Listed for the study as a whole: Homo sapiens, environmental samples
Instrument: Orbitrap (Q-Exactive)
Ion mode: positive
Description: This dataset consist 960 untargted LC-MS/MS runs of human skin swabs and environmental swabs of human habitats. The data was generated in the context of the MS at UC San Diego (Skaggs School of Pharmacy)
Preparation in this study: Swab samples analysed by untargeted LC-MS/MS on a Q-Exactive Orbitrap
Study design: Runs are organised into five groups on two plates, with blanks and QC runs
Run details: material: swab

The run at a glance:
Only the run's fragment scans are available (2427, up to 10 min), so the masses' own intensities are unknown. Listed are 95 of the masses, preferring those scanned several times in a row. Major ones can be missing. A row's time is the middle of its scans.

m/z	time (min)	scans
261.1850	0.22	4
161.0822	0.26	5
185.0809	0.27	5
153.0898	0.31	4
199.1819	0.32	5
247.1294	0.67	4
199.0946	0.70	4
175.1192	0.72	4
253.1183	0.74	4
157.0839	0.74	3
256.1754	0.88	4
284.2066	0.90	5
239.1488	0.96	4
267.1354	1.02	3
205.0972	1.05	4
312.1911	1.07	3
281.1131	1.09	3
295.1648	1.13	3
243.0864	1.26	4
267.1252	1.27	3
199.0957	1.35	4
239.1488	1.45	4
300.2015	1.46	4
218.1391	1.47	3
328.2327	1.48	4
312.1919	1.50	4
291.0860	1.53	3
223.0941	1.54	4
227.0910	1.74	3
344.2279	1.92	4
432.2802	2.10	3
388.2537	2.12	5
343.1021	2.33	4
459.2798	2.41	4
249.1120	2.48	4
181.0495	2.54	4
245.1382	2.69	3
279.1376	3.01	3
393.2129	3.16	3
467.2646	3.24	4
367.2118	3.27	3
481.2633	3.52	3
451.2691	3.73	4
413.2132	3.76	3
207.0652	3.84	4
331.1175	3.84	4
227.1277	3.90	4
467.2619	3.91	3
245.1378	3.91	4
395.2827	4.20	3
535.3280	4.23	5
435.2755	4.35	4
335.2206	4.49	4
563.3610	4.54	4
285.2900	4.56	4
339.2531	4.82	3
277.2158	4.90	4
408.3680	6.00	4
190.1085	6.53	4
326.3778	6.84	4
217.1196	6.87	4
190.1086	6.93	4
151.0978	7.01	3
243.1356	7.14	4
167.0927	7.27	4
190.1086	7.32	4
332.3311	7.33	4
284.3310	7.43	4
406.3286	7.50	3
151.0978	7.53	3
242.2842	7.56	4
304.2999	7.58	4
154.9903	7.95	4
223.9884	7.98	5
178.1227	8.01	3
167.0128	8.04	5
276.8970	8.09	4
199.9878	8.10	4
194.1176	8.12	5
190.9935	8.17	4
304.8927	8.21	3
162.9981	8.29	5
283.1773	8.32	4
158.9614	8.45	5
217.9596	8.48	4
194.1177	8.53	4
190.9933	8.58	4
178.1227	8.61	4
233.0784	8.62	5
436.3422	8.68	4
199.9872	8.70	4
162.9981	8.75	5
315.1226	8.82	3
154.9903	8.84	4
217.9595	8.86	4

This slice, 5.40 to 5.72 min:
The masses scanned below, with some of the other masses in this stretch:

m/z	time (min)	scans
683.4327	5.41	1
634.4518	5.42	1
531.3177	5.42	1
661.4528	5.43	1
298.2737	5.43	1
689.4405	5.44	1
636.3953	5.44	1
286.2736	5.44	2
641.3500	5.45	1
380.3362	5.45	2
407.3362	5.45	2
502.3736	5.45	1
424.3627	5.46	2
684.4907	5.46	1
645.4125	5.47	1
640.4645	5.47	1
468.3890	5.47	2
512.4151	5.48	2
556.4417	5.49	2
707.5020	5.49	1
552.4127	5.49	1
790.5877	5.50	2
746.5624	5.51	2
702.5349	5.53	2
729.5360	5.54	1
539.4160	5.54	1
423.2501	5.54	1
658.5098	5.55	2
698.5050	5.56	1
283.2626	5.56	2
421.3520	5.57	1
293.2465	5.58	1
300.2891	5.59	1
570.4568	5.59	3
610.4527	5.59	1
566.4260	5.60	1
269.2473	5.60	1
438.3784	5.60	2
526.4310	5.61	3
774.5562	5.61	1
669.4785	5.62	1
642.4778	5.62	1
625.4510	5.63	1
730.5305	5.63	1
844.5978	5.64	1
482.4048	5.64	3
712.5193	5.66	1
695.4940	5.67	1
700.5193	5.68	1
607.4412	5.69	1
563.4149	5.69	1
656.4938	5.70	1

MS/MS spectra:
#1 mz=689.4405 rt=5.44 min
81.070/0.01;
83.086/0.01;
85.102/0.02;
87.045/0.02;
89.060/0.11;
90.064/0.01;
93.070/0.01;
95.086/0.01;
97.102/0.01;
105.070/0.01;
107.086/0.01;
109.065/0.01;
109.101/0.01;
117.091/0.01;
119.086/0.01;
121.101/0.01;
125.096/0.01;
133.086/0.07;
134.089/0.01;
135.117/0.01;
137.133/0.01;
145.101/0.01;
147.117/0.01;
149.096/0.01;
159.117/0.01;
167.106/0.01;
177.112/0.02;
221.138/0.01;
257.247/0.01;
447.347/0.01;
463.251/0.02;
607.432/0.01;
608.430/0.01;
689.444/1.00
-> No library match. Formula: undetermined. Fragments with one fitting formula: 159.117 C12H15+, 137.133 C10H17+, 121.101 C9H13+, 119.086 C9H11+, 109.101 C8H13+, 107.086 C8H11+, 105.070 C8H9+, 97.102 C7H13+, 95.086 C7H11+, 93.070 C7H9+, 89.060 C4H9O2+, 87.045 C4H7O2+, 85.102 C6H13+, 83.086 C6H11+, 81.070 C6H9+. Commonly read as 89.060 (polyethylene glycol unit), though other structures fit.

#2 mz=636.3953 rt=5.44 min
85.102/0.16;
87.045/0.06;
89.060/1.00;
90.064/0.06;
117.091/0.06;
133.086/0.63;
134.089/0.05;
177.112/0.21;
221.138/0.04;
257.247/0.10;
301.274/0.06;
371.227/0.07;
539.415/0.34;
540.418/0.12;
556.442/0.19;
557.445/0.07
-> [M+NH4]+ of C28H58O12S; probably CCCCCCCCCCCCOCCOCCOCCOCCOCCOCCOCCOCCOS(=O)(=O)O or a near isomer. Class: Organic sulfuric acids and derivatives.
Peaks: 85.102 C6H13+ | 87.045 C4H7O2+ | 89.060 C4H9O2+ | 117.091 C6H13O2+ | 133.086 C6H13O3+ | 177.112 C8H17O4+ | 221.138 C10H21O5+ | 257.247 C16H33O2+ | 301.274 C18H37O3+ | 371.227 C16H35O9+ | 539.415 C28H59O9+

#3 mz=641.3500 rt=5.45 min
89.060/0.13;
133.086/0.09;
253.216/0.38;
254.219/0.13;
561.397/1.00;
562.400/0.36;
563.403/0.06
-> Appears at about the same time as scan 2, and the two masses fit one molecule, C28H58O12S, as [M+NH4]+ there and [M+Na]+ here. Tentatively CCCCCCCCCCCCOCCOCCOCCOCCOCCOCCOCCOCCOS(=O)(=O)O or a related isomer (C28H58O12S, [M+Na]+). Class: Organic sulfuric acids and derivatives. This ion alone may not settle the call.
Peaks: 89.060 C4H9O2+ | 133.086 C6H13O3+ | 253.216 C16H29O2+ | 561.397 C28H58NaO9+

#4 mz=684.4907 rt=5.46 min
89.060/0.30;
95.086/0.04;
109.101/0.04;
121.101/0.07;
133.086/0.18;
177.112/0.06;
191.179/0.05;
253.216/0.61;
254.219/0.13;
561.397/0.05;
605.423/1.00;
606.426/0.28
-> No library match. Formula: undetermined. Fragments with one fitting formula: 121.101 C9H13+, 89.060 C4H9O2+. Commonly read as 89.060 (polyethylene glycol unit), though other structures fit.

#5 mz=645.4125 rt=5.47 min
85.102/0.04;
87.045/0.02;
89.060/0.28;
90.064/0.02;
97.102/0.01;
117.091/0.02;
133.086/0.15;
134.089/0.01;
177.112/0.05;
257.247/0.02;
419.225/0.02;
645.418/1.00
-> Ion formula probably C39H58NaO6+. This ion alone may not settle the call.
Peaks: 85.102 C6H13+ | 87.045 C4H7O2+ | 97.102 C7H13+ | 117.091 C6H13O2+ | 257.247 C16H33O2+ | 645.418 C39H58NaO6+ (precursor)

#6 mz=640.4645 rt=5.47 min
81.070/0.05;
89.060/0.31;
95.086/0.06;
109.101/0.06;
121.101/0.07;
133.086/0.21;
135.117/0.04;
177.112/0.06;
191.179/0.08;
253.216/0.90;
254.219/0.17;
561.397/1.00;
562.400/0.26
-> Ion formula probably C32H66NO11+. The call may need more than this one scan.

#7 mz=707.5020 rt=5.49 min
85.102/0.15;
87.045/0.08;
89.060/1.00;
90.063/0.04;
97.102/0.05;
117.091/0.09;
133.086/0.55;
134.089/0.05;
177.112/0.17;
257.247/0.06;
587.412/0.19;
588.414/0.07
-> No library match. Formula: undetermined. Fragments with one fitting formula: 89.060 C4H9O2+, 87.045 C4H7O2+, 85.102 C6H13+. Commonly read as 89.060 (polyethylene glycol unit), though other structures fit.

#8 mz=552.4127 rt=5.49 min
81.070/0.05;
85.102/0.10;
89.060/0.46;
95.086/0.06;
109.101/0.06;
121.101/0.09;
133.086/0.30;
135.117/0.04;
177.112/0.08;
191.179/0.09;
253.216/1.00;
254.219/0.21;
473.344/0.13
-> Ion formula probably C28H58NO9+. This ion alone may not settle the call.
Peaks: 81.070 C6H9+ | 85.102 C6H13+ | 89.060 C4H9O2+ | 95.086 C7H11+ | 109.101 C8H13+ | 121.101 C9H13+ | 133.086 C6H13O3+ | 135.117 C10H15+ | 177.112 C8H17O4+ | 191.179 C14H23+ | 253.216 C16H29O2+

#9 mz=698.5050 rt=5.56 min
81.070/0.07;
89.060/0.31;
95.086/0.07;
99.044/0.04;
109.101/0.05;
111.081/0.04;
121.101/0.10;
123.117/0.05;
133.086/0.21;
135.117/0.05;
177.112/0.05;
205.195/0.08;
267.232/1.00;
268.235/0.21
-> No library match. Tentative formulas, best first: C35H72NO12+ 0.70. Top candidate: [M+NH4]+ of C35H68O12. Assuming C35H72NO12+: peaks explained: 267.232 C17H31O2+, 205.195 C15H25+, 177.112 C8H17O4+, 135.117 C10H15+, 133.086 C6H13O3+, 123.117 C9H15+, 121.101 C9H13+, 111.081 C7H11O+, 109.101 C8H13+, 99.044 C5H7O2+, 95.086 C7H11+, 89.060 C4H9O2+, 81.070 C6H9+.

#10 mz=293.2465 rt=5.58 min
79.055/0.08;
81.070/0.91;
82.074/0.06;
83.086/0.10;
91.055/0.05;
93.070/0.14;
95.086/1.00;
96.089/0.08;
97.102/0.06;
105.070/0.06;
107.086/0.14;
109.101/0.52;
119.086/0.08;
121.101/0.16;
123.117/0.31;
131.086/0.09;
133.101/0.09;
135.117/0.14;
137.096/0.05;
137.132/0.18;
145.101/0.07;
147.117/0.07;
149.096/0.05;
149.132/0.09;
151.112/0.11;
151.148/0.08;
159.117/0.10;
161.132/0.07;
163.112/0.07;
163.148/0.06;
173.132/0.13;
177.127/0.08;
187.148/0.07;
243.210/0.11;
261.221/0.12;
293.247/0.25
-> Tentatively the lipid FA 18:3 methyl ester (C19H32O2, [M+H]+).
Peaks: 79.055 C6H7+ | 81.070 C6H9+ | 83.086 C6H11+ | 91.055 C7H7+ | 93.070 C7H9+ | 95.086 C7H11+ | 97.102 C7H13+ | 105.070 C8H9+ | 107.086 C8H11+ | 109.101 C8H13+ | 119.086 C9H11+ | 121.101 C9H13+ | 123.117 C9H15+ | 131.086 C10H11+ | 133.101 C10H13+ | 135.117 C10H15+ | 137.096 C9H13O+ | 137.132 C10H17+ | 145.101 C11H13+ | 147.117 C11H15+ | 149.096 C10H13O+ | 149.132 C11H17+ | 151.112 C10H15O+ | 151.148 C11H19+ | 159.117 C12H15+ | 161.132 C12H17+ | 163.112 C11H15O+ | 163.148 C12H19+ | 177.127 C12H17O+ | 243.210 C18H27+ | 261.221 C18H29O+ | 293.247 C19H33O2+ (precursor)

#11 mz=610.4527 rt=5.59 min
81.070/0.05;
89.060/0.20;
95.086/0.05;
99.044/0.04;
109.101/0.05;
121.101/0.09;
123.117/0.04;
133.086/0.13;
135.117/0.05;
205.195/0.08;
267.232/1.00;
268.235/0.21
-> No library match. Tentative formulas, best first: C31H64NO10+ 0.61. Top candidate: [M+NH4]+ of C31H60O10. Assuming C31H64NO10+: assigned product ions: 267.232 C17H31O2+, 205.195 C15H25+, 135.117 C10H15+, 133.086 C6H13O3+, 123.117 C9H15+, 121.101 C9H13+, 109.101 C8H13+, 99.044 C5H7O2+, 95.086 C7H11+, 89.060 C4H9O2+, 81.070 C6H9+.

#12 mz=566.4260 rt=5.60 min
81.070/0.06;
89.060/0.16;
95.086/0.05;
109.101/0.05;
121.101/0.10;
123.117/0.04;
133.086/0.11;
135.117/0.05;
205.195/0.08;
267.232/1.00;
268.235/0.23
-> Ion formula probably C29H60NO9+. This ion alone may not settle the call.
Peaks: 81.070 C6H9+ | 89.060 C4H9O2+ | 95.086 C7H11+ | 109.101 C8H13+ | 121.101 C9H13+ | 123.117 C9H15+ | 133.086 C6H13O3+ | 135.117 C10H15+ | 205.195 C15H25+ | 267.232 C17H31O2+

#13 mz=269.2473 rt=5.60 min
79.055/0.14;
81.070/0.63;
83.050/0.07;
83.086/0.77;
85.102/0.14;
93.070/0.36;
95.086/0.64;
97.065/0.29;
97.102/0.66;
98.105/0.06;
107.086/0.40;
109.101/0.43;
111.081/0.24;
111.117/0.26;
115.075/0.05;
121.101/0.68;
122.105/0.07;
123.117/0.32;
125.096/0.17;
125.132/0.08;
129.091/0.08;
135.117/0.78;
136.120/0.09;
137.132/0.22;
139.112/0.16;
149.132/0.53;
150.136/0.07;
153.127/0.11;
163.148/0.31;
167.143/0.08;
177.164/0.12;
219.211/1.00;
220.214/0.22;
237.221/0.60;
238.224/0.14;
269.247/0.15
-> The ion is C17H33O2+. Class: Fatty Acyls.
Ranked candidates for C17H34O3 [M+H-H2O]+: methyl 7-hydroxyhexadecanoate, CCCCCCCCCC(O)CCCCCC(=O)OC (0.07) | methyl 10-hydroxyhexadecanoate, CCCCCCC(O)CCCCCCCCC(=O)OC (0.07) | methyl 8-hydroxyhexadecanoate, CCCCCCCCC(O)CCCCCCC(=O)OC (0.06) | methyl 6-hydroxyhexadecanoate, CCCCCCCCCCC(O)CCCCC(=O)OC (0.05) | methyl 9-hydroxyhexadecanoate, CCCCCCCC(O)CCCCCCCC(=O)OC (0.03) | none of these (0.72)
Peaks: 79.055 C6H7+ | 81.070 C6H9+ | 83.050 C5H7O+ | 83.086 C6H11+ | 85.102 C6H13+ | 93.070 C7H9+ | 95.086 C7H11+ | 97.065 C6H9O+ | 97.102 C7H13+ | 107.086 C8H11+ | 109.101 C8H13+ | 111.081 C7H11O+ | 111.117 C8H15+ | 115.075 C6H11O2+ | 121.101 C9H13+ | 123.117 C9H15+ | 125.096 C8H13O+ | 125.132 C9H17+ | 129.091 C7H13O2+ | 135.117 C10H15+ | 137.132 C10H17+ | 139.112 C9H15O+ | 153.127 C10H17O+ | 167.143 C11H19O+ | 219.211 C16H27+ | 237.221 C16H29O+ | 269.247 C17H33O2+ (precursor)

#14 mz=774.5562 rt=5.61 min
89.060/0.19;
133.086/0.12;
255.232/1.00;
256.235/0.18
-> [M+NH4]+ of C38H76O14; probably CCCCCCCCCCCCCC(=O)OCCOCCOCCOCCOCCOCCOCCOCCOCCOCCOCCOCCO or a near isomer.
Peaks: 89.060 C4H9O2+ | 133.086 C6H13O3+ | 255.232 C16H31O2+

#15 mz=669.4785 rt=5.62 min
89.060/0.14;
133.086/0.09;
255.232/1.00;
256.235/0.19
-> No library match. Tentative formulas, best first: C34H69O12+ 0.51. Top candidate: [M+H]+ of C34H68O12. Assuming C34H69O12+: fragment formulas: 255.232 C16H31O2+, 133.086 C6H13O3+, 89.060 C4H9O2+.

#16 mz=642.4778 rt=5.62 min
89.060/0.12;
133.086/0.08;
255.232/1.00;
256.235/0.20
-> Tentatively CCCCCCCCCCCCCC(=O)OCCOCCOCCOCCOCCOCCOCCOCCOCCO or a related isomer (C32H64O11, [M+NH4]+). Class: Fatty Acyls.
Peaks: 89.060 C4H9O2+ | 133.086 C6H13O3+ | 255.232 C16H31O2+

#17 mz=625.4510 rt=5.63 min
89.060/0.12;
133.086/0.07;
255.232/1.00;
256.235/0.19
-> Comes out with scan 16, and together they fit one molecule, C32H64O11, as [M+NH4]+ there and [M+H]+ here. [M+H]+ of C32H64O11; probably CCCCCCCCCCCCCC(=O)OCCOCCOCCOCCOCCOCCOCCOCCOCCO or a near isomer.
Peaks: 89.060 C4H9O2+ | 133.086 C6H13O3+ | 255.232 C16H31O2+

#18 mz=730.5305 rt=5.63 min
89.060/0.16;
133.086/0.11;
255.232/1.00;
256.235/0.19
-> [M+NH4]+ of C36H72O13; probably CCCCCCCCCCCCCC(=O)OCCOCCOCCOCCOCCOCCOCCOCCOCCOCCOCCO or a near isomer. Class: Fatty Acyls.
Peaks: 89.060 C4H9O2+ | 133.086 C6H13O3+ | 255.232 C16H31O2+

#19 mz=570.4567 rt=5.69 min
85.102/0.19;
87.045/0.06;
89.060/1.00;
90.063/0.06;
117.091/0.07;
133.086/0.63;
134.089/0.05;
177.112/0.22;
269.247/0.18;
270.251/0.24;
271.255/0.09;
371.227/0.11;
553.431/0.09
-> Likely formula C29H60O9 ([M+NH4]+, ion C29H64NO9+). Class: Organooxygen compounds.
Ranked candidates for C29H60O9 [M+NH4]+: CCCCCCCCCCCC(C)OCCOCCOCCOCCOCCOCCOCCOCCO (0.26) | CCCCCCCCCCCCCOCCOCCOCCOCCOCCOCCOCCOCCO (0.14) | CCCCCCCCCCC(CC)OCCOCCOCCOCCOCCOCCOCCOCCO (in silico) (0.04) | CCCCCCC(CCCCCC)OCCOCCOCCOCCOCCOCCOCCOCCO (in silico) (0.03) | none of these (0.53)
Peaks: 85.102 C6H13+ | 87.045 C4H7O2+ | 89.060 C4H9O2+ | 117.091 C6H13O2+ | 133.086 C6H13O3+ | 177.112 C8H17O4+ | 269.247 C17H33O2+ | 371.227 C16H35O9+ | 553.431 C29H61O9+

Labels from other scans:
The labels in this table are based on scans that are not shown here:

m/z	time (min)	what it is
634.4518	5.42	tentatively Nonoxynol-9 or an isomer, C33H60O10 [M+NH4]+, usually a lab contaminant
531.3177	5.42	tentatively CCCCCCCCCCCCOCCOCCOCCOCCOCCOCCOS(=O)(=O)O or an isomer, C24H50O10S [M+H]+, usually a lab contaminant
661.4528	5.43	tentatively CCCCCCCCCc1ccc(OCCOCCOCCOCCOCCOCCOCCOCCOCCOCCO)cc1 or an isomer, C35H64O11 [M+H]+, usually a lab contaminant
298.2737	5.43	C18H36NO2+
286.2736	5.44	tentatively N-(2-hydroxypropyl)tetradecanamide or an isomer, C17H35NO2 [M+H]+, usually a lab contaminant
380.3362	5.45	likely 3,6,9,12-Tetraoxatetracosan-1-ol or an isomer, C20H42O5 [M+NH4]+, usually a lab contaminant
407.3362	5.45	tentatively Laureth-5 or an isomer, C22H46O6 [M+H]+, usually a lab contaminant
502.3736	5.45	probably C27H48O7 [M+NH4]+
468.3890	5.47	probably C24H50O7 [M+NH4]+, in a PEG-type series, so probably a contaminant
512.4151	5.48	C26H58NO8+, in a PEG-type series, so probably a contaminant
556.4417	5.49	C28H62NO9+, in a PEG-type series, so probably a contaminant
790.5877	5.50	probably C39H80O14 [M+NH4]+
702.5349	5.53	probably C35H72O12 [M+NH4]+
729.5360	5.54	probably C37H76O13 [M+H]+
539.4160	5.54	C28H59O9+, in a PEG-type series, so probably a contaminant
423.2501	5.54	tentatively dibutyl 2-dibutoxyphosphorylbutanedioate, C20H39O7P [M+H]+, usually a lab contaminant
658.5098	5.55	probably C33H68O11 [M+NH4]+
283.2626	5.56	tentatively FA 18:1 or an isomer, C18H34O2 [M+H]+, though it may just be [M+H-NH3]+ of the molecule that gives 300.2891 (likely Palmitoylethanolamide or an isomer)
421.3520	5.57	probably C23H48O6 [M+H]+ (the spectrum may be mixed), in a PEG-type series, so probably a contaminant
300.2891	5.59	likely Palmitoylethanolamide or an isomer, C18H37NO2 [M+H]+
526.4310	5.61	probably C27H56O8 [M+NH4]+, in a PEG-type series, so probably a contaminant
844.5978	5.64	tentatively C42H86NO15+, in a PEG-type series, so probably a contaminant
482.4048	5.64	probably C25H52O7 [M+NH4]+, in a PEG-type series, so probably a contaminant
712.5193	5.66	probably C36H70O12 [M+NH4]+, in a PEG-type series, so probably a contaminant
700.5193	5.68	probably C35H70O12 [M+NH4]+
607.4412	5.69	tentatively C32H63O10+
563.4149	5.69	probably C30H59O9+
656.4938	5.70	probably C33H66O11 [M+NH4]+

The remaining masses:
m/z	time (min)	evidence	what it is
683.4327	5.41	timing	probably [M+Na]+ of the molecule that gives 661.4528 (C35H64O11), usually a lab contaminant
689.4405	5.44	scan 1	no label
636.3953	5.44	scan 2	likely CCCCCCCCCCCCOCCOCCOCCOCCOCCOCCOCCOCCOS(=O)(=O)O or an isomer, C28H58O12S [M+NH4]+, usually a lab contaminant
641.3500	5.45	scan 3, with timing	probably [M+Na]+ of the molecule that gives 636.3953 (C28H58O12S), usually a lab contaminant
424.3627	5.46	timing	probably [M+NH4]+ of the molecule that gives 407.3362 (tentatively Laureth-5 or an isomer), usually a lab contaminant
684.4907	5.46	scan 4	no label
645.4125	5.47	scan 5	tentatively C39H58NaO6+
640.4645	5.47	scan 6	tentatively C32H66NO11+
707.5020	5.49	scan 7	no label
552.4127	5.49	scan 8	tentatively C28H58NO9+
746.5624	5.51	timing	probably [M+NH4]+ of the molecule that gives 729.5360 (C37H76O13)
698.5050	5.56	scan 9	no label
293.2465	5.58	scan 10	tentatively FA 18:3 methyl ester, C19H32O2 [M+H]+
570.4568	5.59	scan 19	probably C29H60O9 [M+NH4]+, in a PEG-type series, so probably a contaminant
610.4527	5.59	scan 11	no label
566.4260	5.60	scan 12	tentatively C29H60NO9+
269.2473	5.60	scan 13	C17H33O2+
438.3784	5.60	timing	probably [M+NH4]+ of the molecule that gives 421.3520 (C23H48O6), in a PEG-type series, so probably a contaminant
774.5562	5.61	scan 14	likely CCCCCCCCCCCCCC(=O)OCCOCCOCCOCCOCCOCCOCCOCCOCCOCCOCCOCCO or an isomer, C38H76O14 [M+NH4]+, usually a lab contaminant
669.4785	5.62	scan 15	no label
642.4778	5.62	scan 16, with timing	probably [M+NH4]+ of the molecule that gives 625.4510 (C32H64O11), usually a lab contaminant
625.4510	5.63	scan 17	likely CCCCCCCCCCCCCC(=O)OCCOCCOCCOCCOCCOCCOCCOCCOCCO or an isomer, C32H64O11 [M+H]+, usually a lab contaminant
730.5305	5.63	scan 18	likely CCCCCCCCCCCCCC(=O)OCCOCCOCCOCCOCCOCCOCCOCCOCCOCCOCCO or an isomer, C36H72O13 [M+NH4]+, usually a lab contaminant
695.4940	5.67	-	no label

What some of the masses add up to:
- At 5.43 min, 2 masses probably come from one molecule, tentatively CCCCCCCCCc1ccc(OCCOCCOCCOCCOCCOCCOCCOCCOCCOCCO)cc1 or an isomer (C35H64O11), usually a lab contaminant: 661.4528 [M+H]+ and 683.4327 [M+Na]+.
- At 5.44 min, 2 masses probably come from one molecule, likely CCCCCCCCCCCCOCCOCCOCCOCCOCCOCCOCCOCCOS(=O)(=O)O or an isomer (C28H58O12S), usually a lab contaminant: 636.3953 [M+NH4]+ and 641.3500 [M+Na]+.
- At 5.45 min, 2 masses probably come from one molecule, tentatively Laureth-5 or an isomer (C22H46O6), usually a lab contaminant: 407.3362 [M+H]+ and 424.3627 [M+NH4]+.
- At 5.54 min, 2 masses probably come from one molecule, C37H76O13: 729.5360 [M+H]+ and 746.5624 [M+NH4]+.
- At 5.57 min, 2 masses probably come from one molecule, C23H48O6, in a PEG-type series, so probably a contaminant: 421.3520 [M+H]+ and 438.3784 [M+NH4]+.
- At 5.63 min, 2 masses probably come from one molecule, likely CCCCCCCCCCCCCC(=O)OCCOCCOCCOCCOCCOCCOCCOCCOCCO or an isomer (C32H64O11), usually a lab contaminant: 625.4510 [M+H]+ and 642.4778 [M+NH4]+.